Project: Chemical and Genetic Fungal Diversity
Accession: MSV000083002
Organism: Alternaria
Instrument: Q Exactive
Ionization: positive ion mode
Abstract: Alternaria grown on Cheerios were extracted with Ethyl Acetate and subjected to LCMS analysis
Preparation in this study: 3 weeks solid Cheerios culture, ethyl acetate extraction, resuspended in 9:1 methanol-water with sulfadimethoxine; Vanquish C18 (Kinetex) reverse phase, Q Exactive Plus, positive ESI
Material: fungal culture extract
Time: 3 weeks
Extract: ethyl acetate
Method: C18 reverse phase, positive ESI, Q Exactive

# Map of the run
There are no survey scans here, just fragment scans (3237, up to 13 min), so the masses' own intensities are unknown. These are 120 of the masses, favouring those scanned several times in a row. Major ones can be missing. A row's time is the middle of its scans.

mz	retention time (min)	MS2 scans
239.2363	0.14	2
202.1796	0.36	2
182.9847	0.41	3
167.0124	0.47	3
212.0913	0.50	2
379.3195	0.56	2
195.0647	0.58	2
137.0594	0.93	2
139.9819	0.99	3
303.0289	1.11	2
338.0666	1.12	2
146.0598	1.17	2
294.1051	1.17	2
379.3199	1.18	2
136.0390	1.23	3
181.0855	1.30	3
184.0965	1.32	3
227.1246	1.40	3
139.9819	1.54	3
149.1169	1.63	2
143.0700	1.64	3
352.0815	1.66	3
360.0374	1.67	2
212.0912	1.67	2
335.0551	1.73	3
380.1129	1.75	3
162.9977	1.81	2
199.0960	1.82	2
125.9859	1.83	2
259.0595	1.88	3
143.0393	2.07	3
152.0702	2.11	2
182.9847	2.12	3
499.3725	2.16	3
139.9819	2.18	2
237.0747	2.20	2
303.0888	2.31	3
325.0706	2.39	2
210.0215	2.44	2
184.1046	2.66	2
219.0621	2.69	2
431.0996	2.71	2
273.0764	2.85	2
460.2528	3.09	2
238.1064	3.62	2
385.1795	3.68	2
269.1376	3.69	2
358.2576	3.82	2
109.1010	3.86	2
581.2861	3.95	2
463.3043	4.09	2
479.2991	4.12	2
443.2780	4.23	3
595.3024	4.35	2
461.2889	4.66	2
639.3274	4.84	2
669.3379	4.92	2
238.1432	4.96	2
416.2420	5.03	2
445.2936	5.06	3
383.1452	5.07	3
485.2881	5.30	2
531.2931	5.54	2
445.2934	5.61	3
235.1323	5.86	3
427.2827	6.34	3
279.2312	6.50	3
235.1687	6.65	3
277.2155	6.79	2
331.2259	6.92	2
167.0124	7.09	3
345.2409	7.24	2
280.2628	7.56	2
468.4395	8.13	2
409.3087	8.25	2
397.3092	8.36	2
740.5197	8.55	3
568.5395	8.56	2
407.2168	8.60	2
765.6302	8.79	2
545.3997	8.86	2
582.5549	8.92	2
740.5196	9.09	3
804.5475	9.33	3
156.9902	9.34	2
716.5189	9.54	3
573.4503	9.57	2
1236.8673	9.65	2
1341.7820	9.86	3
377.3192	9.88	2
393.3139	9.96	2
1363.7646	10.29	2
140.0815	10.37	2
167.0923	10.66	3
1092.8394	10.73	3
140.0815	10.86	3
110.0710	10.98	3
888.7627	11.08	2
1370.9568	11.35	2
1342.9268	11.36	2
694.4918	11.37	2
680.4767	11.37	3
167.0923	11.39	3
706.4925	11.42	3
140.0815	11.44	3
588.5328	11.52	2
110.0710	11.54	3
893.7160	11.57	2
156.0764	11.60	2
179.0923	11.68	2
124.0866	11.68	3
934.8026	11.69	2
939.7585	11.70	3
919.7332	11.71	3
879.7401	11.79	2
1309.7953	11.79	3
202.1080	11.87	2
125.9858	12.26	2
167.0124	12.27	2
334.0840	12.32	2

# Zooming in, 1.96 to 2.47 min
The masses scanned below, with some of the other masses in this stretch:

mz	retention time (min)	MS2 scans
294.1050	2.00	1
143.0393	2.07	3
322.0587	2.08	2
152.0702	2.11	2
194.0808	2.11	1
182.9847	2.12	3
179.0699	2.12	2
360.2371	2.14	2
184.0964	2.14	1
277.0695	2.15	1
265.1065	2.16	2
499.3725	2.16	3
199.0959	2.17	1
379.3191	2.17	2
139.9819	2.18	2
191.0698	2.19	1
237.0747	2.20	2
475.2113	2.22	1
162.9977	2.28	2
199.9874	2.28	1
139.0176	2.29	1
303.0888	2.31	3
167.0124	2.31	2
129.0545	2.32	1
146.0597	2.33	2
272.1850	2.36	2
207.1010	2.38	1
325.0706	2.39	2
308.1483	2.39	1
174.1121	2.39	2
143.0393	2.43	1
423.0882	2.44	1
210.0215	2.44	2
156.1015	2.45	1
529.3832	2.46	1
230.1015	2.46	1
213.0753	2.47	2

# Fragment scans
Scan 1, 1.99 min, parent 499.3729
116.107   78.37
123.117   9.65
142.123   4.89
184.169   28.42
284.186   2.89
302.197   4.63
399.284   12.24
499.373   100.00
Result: Ion C27H51N2O6+, likely [M+H]+ of C27H50N2O6; structure open. (p = 0.94).
Annotated peaks: m/z 116.107 C6H14NO+; m/z 123.117 C9H15+; m/z 142.123 C8H16NO+; m/z 184.169 C11H22NO+; m/z 399.284 C21H39N2O5+; m/z 499.373 C27H51N2O6+ (precursor)

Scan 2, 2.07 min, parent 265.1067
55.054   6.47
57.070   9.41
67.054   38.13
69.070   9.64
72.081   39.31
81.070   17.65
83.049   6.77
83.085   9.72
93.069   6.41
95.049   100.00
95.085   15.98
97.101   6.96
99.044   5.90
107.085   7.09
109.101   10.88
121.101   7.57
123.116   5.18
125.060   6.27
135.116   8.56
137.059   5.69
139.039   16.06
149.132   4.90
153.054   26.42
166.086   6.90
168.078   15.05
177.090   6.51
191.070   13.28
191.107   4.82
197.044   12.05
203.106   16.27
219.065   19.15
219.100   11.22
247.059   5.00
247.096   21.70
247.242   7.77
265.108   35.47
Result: The ion is C14H17O5+. (p = 1.00).
Candidates for C14H16O5 [M+H]+, with the chance of each: CC=CC=CC(=O)C1=C(O)C(C)=C(O)C(C)(O)C1=O (22%); Epoxysorbicillinol, CC=CC=CC(=O)C12OC1C(C)(O)C(O)=C(C)C2=O (13%); CC1=C(O)C(C(=O)C=CC=CCO)=CC(C)(O)C1=O (4%); none of these (61%)
Annotated peaks: m/z 55.054 C4H7+; m/z 57.070 C4H9+; m/z 67.054 C5H7+; m/z 69.070 C5H9+; m/z 81.070 C6H9+; m/z 83.049 C5H7O+; m/z 83.085 C6H11+; m/z 93.069 C7H9+; m/z 95.049 C6H7O+; m/z 95.085 C7H11+; m/z 97.101 C7H13+; m/z 99.044 C5H7O2+; m/z 107.085 C8H11+; m/z 109.101 C8H13+; m/z 121.101 C9H13+; m/z 125.060 C7H9O2+; m/z 135.116 C10H15+; m/z 137.059 C8H9O2+; m/z 139.039 C7H7O3+; m/z 149.132 C11H17+; m/z 153.054 C8H9O3+; m/z 168.078 C9H12O3+•; m/z 177.090 C11H13O2+; m/z 191.070 C11H11O3+; m/z 191.107 C12H15O2+; m/z 197.044 C9H9O5+; m/z 203.106 C13H15O2+; m/z 219.065 C12H11O4+; m/z 219.100 C13H15O3+; m/z 247.096 C14H15O4+; m/z 265.108 C14H17O5+ (precursor)

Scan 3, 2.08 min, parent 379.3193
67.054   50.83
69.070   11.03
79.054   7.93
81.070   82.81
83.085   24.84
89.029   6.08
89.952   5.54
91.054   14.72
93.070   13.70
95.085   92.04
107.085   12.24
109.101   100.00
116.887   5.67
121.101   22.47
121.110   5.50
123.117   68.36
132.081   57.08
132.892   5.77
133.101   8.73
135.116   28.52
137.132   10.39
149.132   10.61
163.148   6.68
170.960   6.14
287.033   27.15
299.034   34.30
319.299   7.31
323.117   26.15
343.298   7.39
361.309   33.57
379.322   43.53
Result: Tentatively the lipid FA 24:3;O (C24H42O3, [M+H]+). (p = 0.50).
Annotated peaks: m/z 67.054 C5H7+; m/z 69.070 C5H9+; m/z 79.054 C6H7+; m/z 81.070 C6H9+; m/z 83.085 C6H11+; m/z 91.054 C7H7+; m/z 93.070 C7H9+; m/z 95.085 C7H11+; m/z 107.085 C8H11+; m/z 109.101 C8H13+; m/z 121.101 C9H13+; m/z 123.117 C9H15+; m/z 133.101 C10H13+; m/z 135.116 C10H15+; m/z 137.132 C10H17+; m/z 149.132 C11H17+; m/z 163.148 C12H19+; m/z 319.299 C22H39O+; m/z 343.298 C24H39O+; m/z 361.309 C24H41O2+; m/z 379.322 C24H43O3+ (precursor)

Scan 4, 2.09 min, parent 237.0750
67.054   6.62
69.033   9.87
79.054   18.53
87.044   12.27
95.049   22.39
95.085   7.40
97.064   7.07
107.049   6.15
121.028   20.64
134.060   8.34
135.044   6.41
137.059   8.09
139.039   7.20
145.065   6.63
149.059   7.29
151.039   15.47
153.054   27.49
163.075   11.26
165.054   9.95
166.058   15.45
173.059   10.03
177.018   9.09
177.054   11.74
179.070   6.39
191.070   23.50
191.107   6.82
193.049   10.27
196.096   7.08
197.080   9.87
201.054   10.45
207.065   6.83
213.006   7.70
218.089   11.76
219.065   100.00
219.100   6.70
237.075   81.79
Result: Ion formula probably C12H13O5+. (p = 0.76).
Annotated peaks: m/z 67.054 C5H7+; m/z 69.033 C4H5O+; m/z 79.054 C6H7+; m/z 87.044 C4H7O2+; m/z 95.049 C6H7O+; m/z 97.064 C6H9O+; m/z 107.049 C7H7O+; m/z 121.028 C7H5O2+; m/z 135.044 C8H7O2+; m/z 137.059 C8H9O2+; m/z 139.039 C7H7O3+; m/z 145.065 C10H9O+; m/z 149.059 C9H9O2+; m/z 151.039 C8H7O3+; m/z 153.054 C8H9O3+; m/z 163.075 C10H11O2+; m/z 165.054 C9H9O3+; m/z 173.059 C11H9O2+; m/z 177.018 C9H5O4+; m/z 177.054 C10H9O3+; m/z 179.070 C10H11O3+; m/z 191.070 C11H11O3+; m/z 193.049 C10H9O4+; m/z 201.054 C12H9O3+; m/z 207.065 C11H11O4+; m/z 219.065 C12H11O4+; m/z 237.075 C12H13O5+ (precursor)

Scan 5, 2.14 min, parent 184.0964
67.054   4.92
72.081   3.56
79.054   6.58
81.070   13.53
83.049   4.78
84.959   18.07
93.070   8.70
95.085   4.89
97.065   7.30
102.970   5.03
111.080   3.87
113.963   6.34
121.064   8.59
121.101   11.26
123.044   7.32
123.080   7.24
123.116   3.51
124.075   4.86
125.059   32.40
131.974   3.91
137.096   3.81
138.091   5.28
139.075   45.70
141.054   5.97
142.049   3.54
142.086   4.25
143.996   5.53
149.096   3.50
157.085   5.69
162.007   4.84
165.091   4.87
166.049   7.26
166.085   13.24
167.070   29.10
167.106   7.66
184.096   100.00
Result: The ion is C9H14NO3+. (p = 1.00).
Annotated peaks: m/z 67.054 C5H7+; m/z 72.081 C4H10N+; m/z 79.054 C6H7+; m/z 81.070 C6H9+; m/z 83.049 C5H7O+; m/z 93.070 C7H9+; m/z 95.085 C7H11+; m/z 97.065 C6H9O+; m/z 111.080 C7H11O+; m/z 121.064 C8H9O+; m/z 123.044 C7H7O2+; m/z 123.080 C8H11O+; m/z 124.075 C7H10NO+; m/z 125.059 C7H9O2+; m/z 138.091 C8H12NO+; m/z 139.075 C8H11O2+; m/z 141.054 C7H9O3+; m/z 142.049 C6H8NO3+; m/z 142.086 C7H12NO2+; m/z 157.085 C8H13O3+; m/z 166.085 C9H12NO2+; m/z 167.070 C9H11O3+; m/z 184.096 C9H14NO3+ (precursor)

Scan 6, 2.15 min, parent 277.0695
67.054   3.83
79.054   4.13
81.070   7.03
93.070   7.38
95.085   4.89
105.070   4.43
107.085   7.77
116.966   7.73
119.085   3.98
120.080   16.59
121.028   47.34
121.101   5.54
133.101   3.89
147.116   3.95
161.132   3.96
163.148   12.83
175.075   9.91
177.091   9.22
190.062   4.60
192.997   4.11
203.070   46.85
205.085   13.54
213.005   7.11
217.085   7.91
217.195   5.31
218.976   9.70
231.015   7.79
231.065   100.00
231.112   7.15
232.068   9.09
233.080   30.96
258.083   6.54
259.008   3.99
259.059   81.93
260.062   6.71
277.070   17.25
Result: Level 4: C14H12O6 | [M+H]+.
Annotated peaks: m/z 79.054 C6H7+; m/z 81.070 C6H9+; m/z 93.070 C7H9+; m/z 105.070 C8H9+; m/z 121.028 C7H5O2+; m/z 175.075 C11H11O2+; m/z 177.091 C11H13O2+; m/z 203.070 C12H11O3+; m/z 205.085 C12H13O3+; m/z 231.065 C13H11O4+; m/z 233.080 C13H13O4+; m/z 259.059 C14H11O5+; m/z 277.070 C14H13O6+ (precursor)

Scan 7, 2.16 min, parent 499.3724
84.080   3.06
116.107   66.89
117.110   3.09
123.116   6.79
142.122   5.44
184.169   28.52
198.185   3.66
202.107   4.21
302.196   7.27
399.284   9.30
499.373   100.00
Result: Ion C27H51N2O6+, likely [M+H]+ of C27H50N2O6; structure open. (p = 0.94).
Annotated peaks: m/z 84.080 C5H10N+; m/z 116.107 C6H14NO+; m/z 123.116 C9H15+; m/z 142.122 C8H16NO+; m/z 184.169 C11H22NO+; m/z 198.185 C12H24NO+; m/z 202.107 C9H16NO4+; m/z 302.196 C15H28NO5+; m/z 399.284 C21H39N2O5+; m/z 499.373 C27H51N2O6+ (precursor)

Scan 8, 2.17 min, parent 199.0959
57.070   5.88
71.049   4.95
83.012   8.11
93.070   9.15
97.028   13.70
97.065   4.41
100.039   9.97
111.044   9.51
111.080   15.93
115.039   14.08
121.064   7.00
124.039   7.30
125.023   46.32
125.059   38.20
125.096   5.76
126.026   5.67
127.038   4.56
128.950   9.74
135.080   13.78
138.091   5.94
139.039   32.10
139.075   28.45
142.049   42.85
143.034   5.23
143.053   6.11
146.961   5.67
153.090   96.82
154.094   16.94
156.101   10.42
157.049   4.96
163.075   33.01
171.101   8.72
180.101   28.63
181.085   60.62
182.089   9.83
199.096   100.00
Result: Ion C10H15O4+, likely [M+H]+ of C10H14O4; structure open. (p = 0.96).
Annotated peaks: m/z 57.070 C4H9+; m/z 71.049 C4H7O+; m/z 83.012 C4H3O2+; m/z 93.070 C7H9+; m/z 97.028 C5H5O2+; m/z 97.065 C6H9O+; m/z 111.044 C6H7O2+; m/z 111.080 C7H11O+; m/z 115.039 C5H7O3+; m/z 121.064 C8H9O+; m/z 125.023 C6H5O3+; m/z 125.059 C7H9O2+; m/z 125.096 C8H13O+; m/z 127.038 C6H7O3+; m/z 135.080 C9H11O+; m/z 139.039 C7H7O3+; m/z 139.075 C8H11O2+; m/z 143.034 C6H7O4+; m/z 153.090 C9H13O2+; m/z 157.049 C7H9O4+; m/z 163.075 C10H11O2+; m/z 171.101 C9H15O3+; m/z 181.085 C10H13O3+; m/z 199.096 C10H15O4+ (precursor)

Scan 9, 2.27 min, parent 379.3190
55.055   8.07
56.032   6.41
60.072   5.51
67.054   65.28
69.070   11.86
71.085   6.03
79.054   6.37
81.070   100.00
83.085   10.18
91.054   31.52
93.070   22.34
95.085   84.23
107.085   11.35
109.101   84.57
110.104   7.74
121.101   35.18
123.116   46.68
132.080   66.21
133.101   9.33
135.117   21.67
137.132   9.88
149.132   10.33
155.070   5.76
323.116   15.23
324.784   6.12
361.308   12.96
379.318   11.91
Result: The ion is C24H43O3+. (p = 0.98).
Annotated peaks: m/z 55.055 C4H7+; m/z 67.054 C5H7+; m/z 69.070 C5H9+; m/z 71.085 C5H11+; m/z 79.054 C6H7+; m/z 81.070 C6H9+; m/z 83.085 C6H11+; m/z 91.054 C7H7+; m/z 93.070 C7H9+; m/z 95.085 C7H11+; m/z 107.085 C8H11+; m/z 109.101 C8H13+; m/z 121.101 C9H13+; m/z 123.116 C9H15+; m/z 133.101 C10H13+; m/z 135.117 C10H15+; m/z 137.132 C10H17+; m/z 149.132 C11H17+; m/z 155.070 C8H11O3+; m/z 379.318 C24H43O3+ (precursor)

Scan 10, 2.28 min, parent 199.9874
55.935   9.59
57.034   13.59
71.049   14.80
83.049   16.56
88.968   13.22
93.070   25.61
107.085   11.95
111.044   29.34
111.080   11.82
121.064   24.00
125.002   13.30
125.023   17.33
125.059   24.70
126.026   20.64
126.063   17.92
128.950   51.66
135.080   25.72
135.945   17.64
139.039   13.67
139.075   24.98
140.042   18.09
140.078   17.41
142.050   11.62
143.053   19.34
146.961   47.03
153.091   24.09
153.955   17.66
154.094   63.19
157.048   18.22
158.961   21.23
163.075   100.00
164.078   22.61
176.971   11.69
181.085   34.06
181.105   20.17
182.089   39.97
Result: Probably not a sample metabolite as such: iron adduct ion, FeC5H8N2O3+. This scan alone may not settle the call. (p = 0.92)

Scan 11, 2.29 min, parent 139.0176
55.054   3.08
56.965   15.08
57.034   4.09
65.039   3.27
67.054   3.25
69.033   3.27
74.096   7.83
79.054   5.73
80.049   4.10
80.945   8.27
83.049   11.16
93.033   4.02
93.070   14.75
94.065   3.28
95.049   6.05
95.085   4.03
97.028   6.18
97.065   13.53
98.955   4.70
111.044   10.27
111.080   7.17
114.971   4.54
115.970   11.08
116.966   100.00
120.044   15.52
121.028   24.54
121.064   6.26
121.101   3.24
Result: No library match. Formula: undetermined.

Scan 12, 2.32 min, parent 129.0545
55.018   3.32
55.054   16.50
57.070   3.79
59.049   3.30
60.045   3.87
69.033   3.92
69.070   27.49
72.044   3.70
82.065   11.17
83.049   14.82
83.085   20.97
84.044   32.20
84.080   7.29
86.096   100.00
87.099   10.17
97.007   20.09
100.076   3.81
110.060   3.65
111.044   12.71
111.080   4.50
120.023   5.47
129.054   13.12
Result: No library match. Formula: undetermined. Precursor loses H2O to 111.044, CH2O2 to 83.049, C2H2O3 to 55.054. Fragments with one fitting formula: 111.044 C6H7O2+, 84.044 C4H6NO+, 83.049 C5H7O+, 69.070 C5H9+, 55.054 C4H7+. Commonly read as 84.044 (glutamate or glutamine fragment), though other structures fit.

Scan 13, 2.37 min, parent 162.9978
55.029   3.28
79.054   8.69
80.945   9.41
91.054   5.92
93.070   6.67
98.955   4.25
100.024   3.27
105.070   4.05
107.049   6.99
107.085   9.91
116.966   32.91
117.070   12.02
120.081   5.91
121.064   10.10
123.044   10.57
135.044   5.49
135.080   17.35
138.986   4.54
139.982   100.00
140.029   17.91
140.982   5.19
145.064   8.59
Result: Reads as inorganic or metal-containing ion. This scan alone may not settle the call. (p = 0.78)

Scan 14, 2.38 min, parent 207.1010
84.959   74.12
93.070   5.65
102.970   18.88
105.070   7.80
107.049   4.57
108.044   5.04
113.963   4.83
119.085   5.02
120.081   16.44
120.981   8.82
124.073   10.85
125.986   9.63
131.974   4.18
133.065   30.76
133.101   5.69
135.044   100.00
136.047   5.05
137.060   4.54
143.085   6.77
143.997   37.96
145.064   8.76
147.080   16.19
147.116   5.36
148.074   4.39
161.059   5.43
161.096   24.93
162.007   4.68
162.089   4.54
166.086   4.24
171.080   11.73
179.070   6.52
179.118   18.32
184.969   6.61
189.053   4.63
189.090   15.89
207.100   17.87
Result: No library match. Formula: undetermined. Precursor loses H2O to 189.090, 2 H2O to 171.080, CH2O2 to 161.096, C2H4O2 to 147.080. Fragments with one fitting formula: 147.116 C11H15+, 143.085 C11H11+, 133.101 C10H13+, 119.085 C9H11+, 105.070 C8H9+, 93.070 C7H9+.

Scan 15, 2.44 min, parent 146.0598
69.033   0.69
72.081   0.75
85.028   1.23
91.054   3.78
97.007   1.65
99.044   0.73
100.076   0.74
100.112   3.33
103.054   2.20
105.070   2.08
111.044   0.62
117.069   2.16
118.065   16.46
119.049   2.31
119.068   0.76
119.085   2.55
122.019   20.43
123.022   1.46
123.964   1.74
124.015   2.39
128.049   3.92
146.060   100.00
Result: Ion formula probably C9H8NO+.

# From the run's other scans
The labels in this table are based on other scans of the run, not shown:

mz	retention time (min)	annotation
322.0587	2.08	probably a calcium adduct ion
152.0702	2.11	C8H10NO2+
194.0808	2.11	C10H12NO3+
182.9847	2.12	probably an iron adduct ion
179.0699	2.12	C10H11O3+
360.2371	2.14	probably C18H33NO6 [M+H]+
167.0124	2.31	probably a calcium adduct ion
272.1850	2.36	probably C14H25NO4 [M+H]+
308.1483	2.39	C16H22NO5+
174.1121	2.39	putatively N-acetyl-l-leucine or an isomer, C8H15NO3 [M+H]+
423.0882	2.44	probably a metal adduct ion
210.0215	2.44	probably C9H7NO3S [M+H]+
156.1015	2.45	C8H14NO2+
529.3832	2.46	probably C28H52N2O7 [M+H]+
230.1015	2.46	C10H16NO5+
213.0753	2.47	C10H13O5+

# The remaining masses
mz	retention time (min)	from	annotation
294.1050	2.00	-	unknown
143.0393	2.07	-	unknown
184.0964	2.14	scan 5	C9H14NO3+
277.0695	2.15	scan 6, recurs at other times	probably C14H12O6 [M+H]+ (perhaps background, or a peak's tail)
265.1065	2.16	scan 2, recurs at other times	C14H17O5+ (perhaps background, or a peak's tail)
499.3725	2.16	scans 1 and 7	probably C27H50N2O6 [M+H]+
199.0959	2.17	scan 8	probably C10H14O4 [M+H]+
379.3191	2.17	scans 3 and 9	tentatively FA 24:3;O, C24H42O3 [M+H]+
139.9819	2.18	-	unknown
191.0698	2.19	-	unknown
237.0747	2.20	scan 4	tentatively C12H13O5+
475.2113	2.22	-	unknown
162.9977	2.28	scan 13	probably an inorganic or metal-containing ion
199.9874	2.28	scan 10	probably an iron adduct ion
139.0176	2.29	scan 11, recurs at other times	unknown (perhaps background, or a peak's tail)
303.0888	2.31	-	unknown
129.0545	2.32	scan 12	unknown
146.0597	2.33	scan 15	tentatively C9H8NO+
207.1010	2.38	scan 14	unknown
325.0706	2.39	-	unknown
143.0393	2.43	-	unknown